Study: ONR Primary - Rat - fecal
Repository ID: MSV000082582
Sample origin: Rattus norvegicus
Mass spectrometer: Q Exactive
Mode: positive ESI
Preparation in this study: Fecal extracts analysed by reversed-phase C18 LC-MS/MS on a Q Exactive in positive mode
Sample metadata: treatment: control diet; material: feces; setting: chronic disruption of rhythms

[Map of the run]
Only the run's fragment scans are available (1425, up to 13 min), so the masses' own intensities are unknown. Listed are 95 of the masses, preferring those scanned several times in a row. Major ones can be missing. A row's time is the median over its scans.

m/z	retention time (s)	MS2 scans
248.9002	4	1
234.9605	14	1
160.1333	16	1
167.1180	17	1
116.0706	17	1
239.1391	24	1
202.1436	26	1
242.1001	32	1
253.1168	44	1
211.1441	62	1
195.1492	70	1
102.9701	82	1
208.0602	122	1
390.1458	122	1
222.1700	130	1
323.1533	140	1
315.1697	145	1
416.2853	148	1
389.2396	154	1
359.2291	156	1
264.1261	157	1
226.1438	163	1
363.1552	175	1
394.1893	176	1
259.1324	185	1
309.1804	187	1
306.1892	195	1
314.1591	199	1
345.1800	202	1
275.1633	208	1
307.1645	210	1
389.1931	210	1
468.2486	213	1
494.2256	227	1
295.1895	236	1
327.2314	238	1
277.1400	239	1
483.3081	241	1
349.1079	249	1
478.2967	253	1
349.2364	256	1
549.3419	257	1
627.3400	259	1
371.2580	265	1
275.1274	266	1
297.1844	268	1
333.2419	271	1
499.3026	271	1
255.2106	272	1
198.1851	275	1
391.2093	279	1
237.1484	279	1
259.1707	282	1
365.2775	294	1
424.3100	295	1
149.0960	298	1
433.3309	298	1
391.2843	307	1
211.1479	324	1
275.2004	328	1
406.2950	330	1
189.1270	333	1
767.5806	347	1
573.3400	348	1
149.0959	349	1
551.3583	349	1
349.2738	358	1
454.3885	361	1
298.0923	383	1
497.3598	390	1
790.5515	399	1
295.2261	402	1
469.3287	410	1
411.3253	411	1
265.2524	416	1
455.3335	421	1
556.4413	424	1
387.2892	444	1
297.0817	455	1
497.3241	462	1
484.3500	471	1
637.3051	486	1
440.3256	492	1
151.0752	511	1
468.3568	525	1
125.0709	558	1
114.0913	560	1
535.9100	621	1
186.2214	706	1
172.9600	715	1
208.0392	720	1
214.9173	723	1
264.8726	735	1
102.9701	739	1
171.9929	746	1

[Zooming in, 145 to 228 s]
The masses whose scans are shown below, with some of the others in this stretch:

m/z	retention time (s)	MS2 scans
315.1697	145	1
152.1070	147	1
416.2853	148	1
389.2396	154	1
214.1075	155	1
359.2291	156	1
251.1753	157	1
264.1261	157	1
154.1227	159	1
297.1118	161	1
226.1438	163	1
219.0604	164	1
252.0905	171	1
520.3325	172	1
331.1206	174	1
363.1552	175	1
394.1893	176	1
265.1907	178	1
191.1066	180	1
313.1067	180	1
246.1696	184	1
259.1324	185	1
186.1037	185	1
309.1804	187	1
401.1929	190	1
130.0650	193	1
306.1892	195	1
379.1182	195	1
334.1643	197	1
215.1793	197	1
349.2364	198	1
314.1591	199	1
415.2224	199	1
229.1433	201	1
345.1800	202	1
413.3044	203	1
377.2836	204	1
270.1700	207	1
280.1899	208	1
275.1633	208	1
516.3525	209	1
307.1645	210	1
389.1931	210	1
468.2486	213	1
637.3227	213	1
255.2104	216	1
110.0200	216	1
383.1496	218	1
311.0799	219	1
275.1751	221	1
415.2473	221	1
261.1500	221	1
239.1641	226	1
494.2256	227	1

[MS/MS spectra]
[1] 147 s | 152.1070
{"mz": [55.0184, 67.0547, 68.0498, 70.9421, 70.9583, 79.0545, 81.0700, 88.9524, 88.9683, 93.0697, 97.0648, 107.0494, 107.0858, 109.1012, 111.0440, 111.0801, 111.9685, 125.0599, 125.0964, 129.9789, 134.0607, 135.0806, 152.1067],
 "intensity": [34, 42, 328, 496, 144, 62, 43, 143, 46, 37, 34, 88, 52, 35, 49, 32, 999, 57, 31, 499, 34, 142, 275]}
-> Ion formula C9H14NO+; adduct and structure open. This ion alone may not settle the call. Some main peaks are unassigned, so the spectrum may be mixed.

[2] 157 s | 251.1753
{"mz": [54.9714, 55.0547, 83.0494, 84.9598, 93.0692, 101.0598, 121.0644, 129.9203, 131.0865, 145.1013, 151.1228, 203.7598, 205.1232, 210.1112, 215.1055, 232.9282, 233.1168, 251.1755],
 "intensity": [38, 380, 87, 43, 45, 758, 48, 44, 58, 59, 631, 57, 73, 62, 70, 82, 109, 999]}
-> Tentative composition C14H23N2O2+. Confidence 0.89.
Assigned peaks:
251.1755 precursor
205.1232 C13H17O2+ (loss of CH6N2)
151.1228 C9H15N2+
145.1013 C11H13+
131.0865 C10H11+
121.0644 C8H9O+
101.0598 C5H9O2+
93.0692 C7H9+
83.0494 C5H7O+
55.0547 C4H7+

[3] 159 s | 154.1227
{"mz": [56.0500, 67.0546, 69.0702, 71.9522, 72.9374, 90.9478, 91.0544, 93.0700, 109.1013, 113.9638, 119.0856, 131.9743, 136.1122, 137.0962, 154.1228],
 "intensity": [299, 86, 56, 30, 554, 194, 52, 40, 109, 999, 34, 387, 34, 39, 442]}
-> Ion formula C9H16NO+; adduct and structure open. Some main peaks are unassigned, so the spectrum may be mixed.

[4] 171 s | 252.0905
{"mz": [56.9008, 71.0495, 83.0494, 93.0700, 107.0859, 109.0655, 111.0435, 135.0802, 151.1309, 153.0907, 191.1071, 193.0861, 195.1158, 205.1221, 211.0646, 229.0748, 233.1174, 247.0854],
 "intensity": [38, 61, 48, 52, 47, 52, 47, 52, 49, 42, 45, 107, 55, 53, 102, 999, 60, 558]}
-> Likely metal adduct ion. Confidence 0.65.

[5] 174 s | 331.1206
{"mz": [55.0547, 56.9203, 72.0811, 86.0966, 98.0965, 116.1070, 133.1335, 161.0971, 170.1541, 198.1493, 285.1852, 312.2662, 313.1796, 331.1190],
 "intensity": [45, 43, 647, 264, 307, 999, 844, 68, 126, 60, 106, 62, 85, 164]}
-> Candidate ion formulas, none certain: C18H20ClN2O2+ 0.85. Top candidate: [M+H]+ of C18H19ClN2O2. Under C18H20ClN2O2+: assigned ions: 161.0971 C11H13O+, 116.1070 C6H14NO+, 98.0965 C6H12N+, 86.0966 C5H12N+, 72.0811 C4H10N+, 55.0547 C4H7+.

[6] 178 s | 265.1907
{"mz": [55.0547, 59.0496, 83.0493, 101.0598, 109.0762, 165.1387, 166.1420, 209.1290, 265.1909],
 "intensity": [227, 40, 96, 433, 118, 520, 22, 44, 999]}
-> Tentative composition C15H25N2O2+. Confidence 0.63.
Assigned peaks:
265.1909 precursor
209.1290 C11H17N2O2+ (loss of C4H8)
165.1387 C10H17N2+
109.0762 C6H9N2+
101.0598 C5H9O2+
83.0493 C5H7O+
59.0496 C3H7O+
55.0547 C4H7+

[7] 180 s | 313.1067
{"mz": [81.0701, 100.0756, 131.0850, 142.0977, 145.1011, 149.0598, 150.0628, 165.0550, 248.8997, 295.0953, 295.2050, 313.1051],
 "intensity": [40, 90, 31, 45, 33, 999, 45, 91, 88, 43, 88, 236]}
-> Ion formula C18H17O5+; adduct and structure open. Confidence 1.00.
Assigned peaks:
313.1051 precursor
165.0550 C9H9O3+
149.0598 C9H9O2+
81.0701 C6H9+

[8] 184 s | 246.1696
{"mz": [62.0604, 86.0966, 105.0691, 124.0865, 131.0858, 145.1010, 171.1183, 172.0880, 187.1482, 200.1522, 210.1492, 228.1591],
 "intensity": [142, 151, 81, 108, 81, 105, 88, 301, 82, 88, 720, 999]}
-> Ion formula C12H24NO4+; adduct and structure open. Confidence 1.00.
Assigned peaks:
228.1591 C12H22NO3+ (loss of H2O)
210.1492 C12H20NO2+ (loss of 2 H2O)
145.1010 C11H13+
131.0858 C10H11+
105.0691 C8H9+
86.0966 C5H12N+
62.0604 C2H8NO+

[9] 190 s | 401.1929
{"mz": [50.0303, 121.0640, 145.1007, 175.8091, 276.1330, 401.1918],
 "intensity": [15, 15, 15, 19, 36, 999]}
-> Ion formula C21H30NaO6+; adduct and structure open. Confidence 0.91.
Assigned peaks:
401.1918 precursor
276.1330 C14H21NaO4+•
145.1007 C11H13+
121.0640 C8H9O+

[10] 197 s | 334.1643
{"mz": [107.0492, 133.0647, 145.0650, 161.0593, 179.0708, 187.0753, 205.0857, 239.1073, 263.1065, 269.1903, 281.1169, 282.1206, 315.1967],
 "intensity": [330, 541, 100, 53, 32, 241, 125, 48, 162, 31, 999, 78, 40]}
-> Ion C18H24NO5+, likely [M+NH4]+ of C18H20O5; structure open. Confidence 0.98.
Assigned peaks:
281.1169 C18H17O3+ (loss of 2 H2O + NH3)
263.1065 C18H15O2+
239.1073 C16H15O2+
205.0857 C12H13O3+
187.0753 C12H11O2+
161.0593 C10H9O2+
145.0650 C10H9O+
133.0647 C9H9O+
107.0492 C7H7O+

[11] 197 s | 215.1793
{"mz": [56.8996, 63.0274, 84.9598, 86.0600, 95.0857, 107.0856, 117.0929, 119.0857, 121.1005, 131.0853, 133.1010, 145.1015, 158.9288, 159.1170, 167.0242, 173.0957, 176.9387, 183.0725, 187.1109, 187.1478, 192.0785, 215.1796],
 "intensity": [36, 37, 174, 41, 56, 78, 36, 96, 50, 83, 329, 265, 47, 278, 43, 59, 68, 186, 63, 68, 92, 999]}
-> Ion formula C16H23+; adduct and structure open. May be an in-source fragment. Confidence 0.98.
Assigned peaks:
215.1796 precursor
187.1478 C14H19+ (loss of C2H4)
159.1170 C12H15+ (loss of C4H8)
145.1015 C11H13+ (loss of C5H10)
133.1010 C10H13+ (loss of C6H10)
131.0853 C10H11+ (loss of C6H12)
121.1005 C9H13+ (loss of C7H10)
119.0857 C9H11+ (loss of C7H12)
107.0856 C8H11+
95.0857 C7H11+

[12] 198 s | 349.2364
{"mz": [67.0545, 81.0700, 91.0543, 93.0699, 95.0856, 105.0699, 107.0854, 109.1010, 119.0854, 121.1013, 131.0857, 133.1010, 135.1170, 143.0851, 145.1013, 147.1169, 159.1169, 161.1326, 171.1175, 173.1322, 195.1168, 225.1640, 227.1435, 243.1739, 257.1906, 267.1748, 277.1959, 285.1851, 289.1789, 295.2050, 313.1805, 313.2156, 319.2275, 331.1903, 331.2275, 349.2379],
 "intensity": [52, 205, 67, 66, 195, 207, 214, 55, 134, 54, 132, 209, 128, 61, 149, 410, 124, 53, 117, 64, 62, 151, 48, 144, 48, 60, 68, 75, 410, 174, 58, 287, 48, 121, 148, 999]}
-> Tentatively Alfadolone, CC12CC(=O)C3C(CCC4CC(O)CCC43C)C1CCC2C(=O)CO or a related isomer (C21H32O4, [M+H]+). Confidence 0.65.
Chance of each structure for C21H32O4 [M+H]+:
Alfadolone, CC12CC(=O)C3C(CCC4CC(O)CCC43C)C1CCC2C(=O)CO, p=45%
CC(=O)C1(O)CCC2C3CCC4CC(O)CCC4(C)C3C(=O)CC21C, p=20%
CC(=O)C1CCC2C3CCC4CC(O)C(O)CC4(C)C3C(=O)CC12C, p=7%
not listed, p=28%
Assigned peaks:
349.2379 precursor
331.2275 C21H31O3+ (loss of H2O)
319.2275 C20H31O3+ (loss of CH2O)
313.2156 C21H29O2+ (loss of 2 H2O)
295.2050 C21H27O+ (loss of 3 H2O)
289.1789 C18H25O3+ (loss of C3H8O)
285.1851 C19H25O2+
277.1959 C21H25+
267.1748 C19H23O+
257.1906 C18H25O+ (loss of C3H8O3)
243.1739 C17H23O+
173.1322 C13H17+
171.1175 C13H15+
161.1326 C12H17+
159.1169 C12H15+
147.1169 C11H15+
145.1013 C11H13+
143.0851 C11H11+
135.1170 C10H15+
133.1010 C10H13+
131.0857 C10H11+
121.1013 C9H13+
119.0854 C9H11+
109.1010 C8H13+
107.0854 C8H11+
105.0699 C8H9+
95.0856 C7H11+
93.0699 C7H9+
91.0543 C7H7+
81.0700 C6H9+
67.0545 C5H7+

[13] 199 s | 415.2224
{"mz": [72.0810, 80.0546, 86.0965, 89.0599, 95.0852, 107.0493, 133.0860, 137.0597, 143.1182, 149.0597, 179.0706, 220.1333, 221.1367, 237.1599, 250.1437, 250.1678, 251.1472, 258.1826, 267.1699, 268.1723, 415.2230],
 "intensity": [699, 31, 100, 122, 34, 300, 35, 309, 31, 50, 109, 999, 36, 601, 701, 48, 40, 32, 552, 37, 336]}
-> Ion C23H31N2O5+, likely [M+H]+ of C23H30N2O5; structure open. Confidence 0.99. Class: Phenols.
Chance of each structure for C23H30N2O5 [M+H]+:
COc1cc(CCC(=O)NCCCCNC(=O)CCc2ccc(O)cc2)ccc1O (in silico), p=21%
not listed, p=79%
Assigned peaks:
415.2230 precursor
267.1699 C14H23N2O3+
250.1437 C14H20NO3+
237.1599 C13H21N2O2+
220.1333 C13H18NO2+
179.0706 C10H11O3+
149.0597 C9H9O2+
137.0597 C8H9O2+
107.0493 C7H7O+
86.0965 C5H12N+
72.0810 C4H10N+

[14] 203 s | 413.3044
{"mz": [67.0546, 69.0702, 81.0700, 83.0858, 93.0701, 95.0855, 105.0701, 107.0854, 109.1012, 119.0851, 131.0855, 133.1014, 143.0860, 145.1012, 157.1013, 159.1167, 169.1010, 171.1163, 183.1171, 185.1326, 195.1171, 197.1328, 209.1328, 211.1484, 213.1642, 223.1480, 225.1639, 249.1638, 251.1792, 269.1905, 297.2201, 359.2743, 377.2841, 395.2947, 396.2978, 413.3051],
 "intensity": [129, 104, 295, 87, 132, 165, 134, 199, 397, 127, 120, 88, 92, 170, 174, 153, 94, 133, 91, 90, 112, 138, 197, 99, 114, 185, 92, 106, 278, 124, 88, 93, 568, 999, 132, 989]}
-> Level 3: related to the [M+H-2H2O]+ ion of 5beta-Bufol, CC(CCCC(C)(O)CO)C1CCC2C3C(O)CC4CC(O)CCC4(C)C3CC(O)C12C, with -H4 (-4.0313 Da). Ion formula C27H41O3+. The scaffold is a hypothesis.
Assigned peaks:
413.3051 precursor
395.2947 C27H39O2+ (loss of H2O)
377.2841 C27H37O+ (loss of 2 H2O)
359.2743 C27H35+ (loss of 3 H2O)
269.1905 C19H25O+
251.1792 C19H23+
225.1639 C17H21+
223.1480 C17H19+
213.1642 C16H21+
211.1484 C16H19+
209.1328 C16H17+
197.1328 C15H17+
195.1171 C15H15+
185.1326 C14H17+
183.1171 C14H15+
171.1163 C13H15+
169.1010 C13H13+
159.1167 C12H15+
157.1013 C12H13+
145.1012 C11H13+
143.0860 C11H11+
133.1014 C10H13+
131.0855 C10H11+
119.0851 C9H11+
109.1012 C8H13+
107.0854 C8H11+
105.0701 C8H9+
95.0855 C7H11+

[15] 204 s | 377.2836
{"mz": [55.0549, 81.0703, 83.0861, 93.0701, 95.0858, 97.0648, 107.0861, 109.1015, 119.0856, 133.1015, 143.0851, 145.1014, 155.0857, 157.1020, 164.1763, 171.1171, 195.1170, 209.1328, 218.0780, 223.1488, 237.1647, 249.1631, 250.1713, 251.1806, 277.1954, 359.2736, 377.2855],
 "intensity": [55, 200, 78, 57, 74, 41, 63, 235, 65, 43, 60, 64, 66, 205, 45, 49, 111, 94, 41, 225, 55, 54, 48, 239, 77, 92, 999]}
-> Ion formula C27H37O+; adduct and structure open. Confidence 0.92. Class: Steroids and steroid derivatives.
Assigned peaks:
377.2855 precursor
359.2736 C27H35+ (loss of H2O)
277.1954 C21H25+
251.1806 C19H23+
250.1713 C19H22+•
249.1631 C19H21+
237.1647 C18H21+
223.1488 C17H19+
209.1328 C16H17+
195.1170 C15H15+
171.1171 C13H15+
157.1020 C12H13+
155.0857 C12H11+
145.1014 C11H13+
143.0851 C11H11+
133.1015 C10H13+
119.0856 C9H11+
109.1015 C8H13+
107.0861 C8H11+
97.0648 C6H9O+
95.0858 C7H11+
93.0701 C7H9+
83.0861 C6H11+
81.0703 C6H9+
55.0549 C4H7+

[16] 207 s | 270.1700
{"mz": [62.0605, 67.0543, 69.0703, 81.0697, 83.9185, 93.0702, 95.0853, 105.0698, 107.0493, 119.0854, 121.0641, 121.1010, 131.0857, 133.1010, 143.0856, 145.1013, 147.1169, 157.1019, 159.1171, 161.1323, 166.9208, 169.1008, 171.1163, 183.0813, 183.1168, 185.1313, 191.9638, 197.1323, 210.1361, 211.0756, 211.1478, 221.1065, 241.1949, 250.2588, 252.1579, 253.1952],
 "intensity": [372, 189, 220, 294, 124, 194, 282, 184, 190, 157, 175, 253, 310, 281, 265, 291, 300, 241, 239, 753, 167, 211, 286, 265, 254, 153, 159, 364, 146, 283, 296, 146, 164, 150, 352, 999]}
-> Tentative composition C14H24NO4+. Confidence 0.62.
Assigned peaks:
171.1163 C13H15+
169.1008 C13H13+
161.1323 C12H17+
159.1171 C12H15+
157.1019 C12H13+
147.1169 C11H15+
145.1013 C11H13+
143.0856 C11H11+
133.1010 C10H13+
131.0857 C10H11+
121.1010 C9H13+
121.0641 C8H9O+
119.0854 C9H11+
107.0493 C7H7O+
105.0698 C8H9+
95.0853 C7H11+
93.0702 C7H9+
81.0697 C6H9+
69.0703 C5H9+
67.0543 C5H7+

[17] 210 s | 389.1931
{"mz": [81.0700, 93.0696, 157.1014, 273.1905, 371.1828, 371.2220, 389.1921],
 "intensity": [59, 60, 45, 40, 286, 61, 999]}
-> Ion formula C20H30NaO6+; adduct and structure open. Confidence 0.92.
Chance of each structure for C20H30O6 [M+Na]+:
CCCCCC(O)C=CC1C(O)CC2OC(=CCCCC(=O)O)C(=O)C21, p=17%
not listed, p=83%
Assigned peaks:
389.1921 precursor
371.1828 C20H28NaO5+ (loss of H2O)
157.1014 C12H13+
93.0696 C7H9+
81.0700 C6H9+

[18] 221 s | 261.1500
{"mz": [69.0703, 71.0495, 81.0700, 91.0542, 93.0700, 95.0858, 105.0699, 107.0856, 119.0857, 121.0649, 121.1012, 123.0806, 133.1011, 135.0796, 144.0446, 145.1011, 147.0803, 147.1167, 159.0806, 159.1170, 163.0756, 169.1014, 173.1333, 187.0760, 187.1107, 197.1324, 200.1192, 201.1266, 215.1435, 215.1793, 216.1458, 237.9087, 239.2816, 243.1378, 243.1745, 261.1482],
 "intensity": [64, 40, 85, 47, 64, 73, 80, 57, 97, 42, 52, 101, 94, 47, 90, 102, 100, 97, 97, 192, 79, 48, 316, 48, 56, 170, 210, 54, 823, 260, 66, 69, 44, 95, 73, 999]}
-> Fragments with one fitting formula: 173.1333 C13H17+, 169.1014 C13H13+, 159.1170 C12H15+, 147.1167 C11H15+, 145.1011 C11H13+, 133.1011 C10H13+, 123.0806 C8H11O+, 121.1012 C9H13+, 121.0649 C8H9O+, 119.0857 C9H11+, 107.0856 C8H11+, 105.0699 C8H9+, 95.0858 C7H11+, 93.0700 C7H9+, 91.0542 C7H7+, 81.0700 C6H9+, 69.0703 C5H9+.

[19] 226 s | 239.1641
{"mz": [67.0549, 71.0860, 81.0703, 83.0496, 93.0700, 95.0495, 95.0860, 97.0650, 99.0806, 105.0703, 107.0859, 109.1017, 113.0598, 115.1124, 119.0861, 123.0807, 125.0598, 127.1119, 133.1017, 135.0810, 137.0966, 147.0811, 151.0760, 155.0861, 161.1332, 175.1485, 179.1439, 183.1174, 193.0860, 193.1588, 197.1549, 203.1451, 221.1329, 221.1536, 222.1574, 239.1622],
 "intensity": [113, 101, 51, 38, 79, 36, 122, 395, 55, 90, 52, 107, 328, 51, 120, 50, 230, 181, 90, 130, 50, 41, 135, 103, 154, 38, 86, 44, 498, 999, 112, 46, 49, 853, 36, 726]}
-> Precursor loses H2O to 221.1536, C2H2O to 197.1549, CH2O2 to 193.1588. Fragments with one fitting formula: 161.1332 C12H17+, 151.0760 C9H11O2+, 137.0966 C9H13O+, 135.0810 C9H11O+, 133.1017 C10H13+, 127.1119 C8H15O+, 125.0598 C7H9O2+, 123.0807 C8H11O+, 119.0861 C9H11+, 115.1124 C7H15O+, 113.0598 C6H9O2+, 109.1017 C8H13+, 107.0859 C8H11+, 105.0703 C8H9+, 99.0806 C6H11O+, 97.0650 C6H9O+, 95.0860 C7H11+, 93.0700 C7H9+, 81.0703 C6H9+, 71.0860 C5H11+, 67.0549 C5H7+.

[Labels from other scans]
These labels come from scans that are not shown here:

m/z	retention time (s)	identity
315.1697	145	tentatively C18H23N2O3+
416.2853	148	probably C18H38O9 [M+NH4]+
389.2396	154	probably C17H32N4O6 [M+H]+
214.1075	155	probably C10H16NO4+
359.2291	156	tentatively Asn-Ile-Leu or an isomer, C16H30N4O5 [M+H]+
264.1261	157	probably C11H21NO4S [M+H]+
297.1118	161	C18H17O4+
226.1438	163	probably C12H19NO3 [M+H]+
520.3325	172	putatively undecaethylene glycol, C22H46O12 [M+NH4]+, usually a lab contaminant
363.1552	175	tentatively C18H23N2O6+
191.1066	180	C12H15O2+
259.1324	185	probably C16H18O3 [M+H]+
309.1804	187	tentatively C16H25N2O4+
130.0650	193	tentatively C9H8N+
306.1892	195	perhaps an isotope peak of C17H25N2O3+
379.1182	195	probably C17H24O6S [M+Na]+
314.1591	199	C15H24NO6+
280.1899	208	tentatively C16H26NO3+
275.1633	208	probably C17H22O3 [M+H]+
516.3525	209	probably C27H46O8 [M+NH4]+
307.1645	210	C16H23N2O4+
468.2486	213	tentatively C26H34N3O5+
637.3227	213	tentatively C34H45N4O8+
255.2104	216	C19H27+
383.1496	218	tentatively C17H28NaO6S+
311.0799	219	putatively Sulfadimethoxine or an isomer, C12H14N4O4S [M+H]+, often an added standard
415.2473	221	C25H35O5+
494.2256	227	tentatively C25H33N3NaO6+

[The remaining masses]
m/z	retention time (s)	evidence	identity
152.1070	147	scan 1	probably C9H14NO+ (the spectrum may be mixed)
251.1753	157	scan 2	tentatively C14H23N2O2+
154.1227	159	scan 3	probably C9H16NO+ (the spectrum may be mixed)
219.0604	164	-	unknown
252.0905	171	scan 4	probably a metal adduct ion
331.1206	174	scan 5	unknown
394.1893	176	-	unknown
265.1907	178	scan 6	tentatively C15H25N2O2+
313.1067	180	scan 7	C18H17O5+
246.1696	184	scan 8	C12H24NO4+
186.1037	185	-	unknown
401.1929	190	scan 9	C21H30NaO6+
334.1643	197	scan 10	probably C18H20O5 [M+NH4]+
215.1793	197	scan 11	C16H23+
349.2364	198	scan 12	tentatively Alfadolone or an isomer, C21H32O4 [M+H]+
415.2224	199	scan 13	probably C23H30N2O5 [M+H]+
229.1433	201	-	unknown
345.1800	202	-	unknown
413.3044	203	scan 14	C27H41O3+
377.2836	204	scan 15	C27H37O+
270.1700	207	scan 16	tentatively C14H24NO4+
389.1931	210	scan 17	C20H30NaO6+
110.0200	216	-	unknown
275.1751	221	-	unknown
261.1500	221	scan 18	unknown
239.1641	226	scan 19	unknown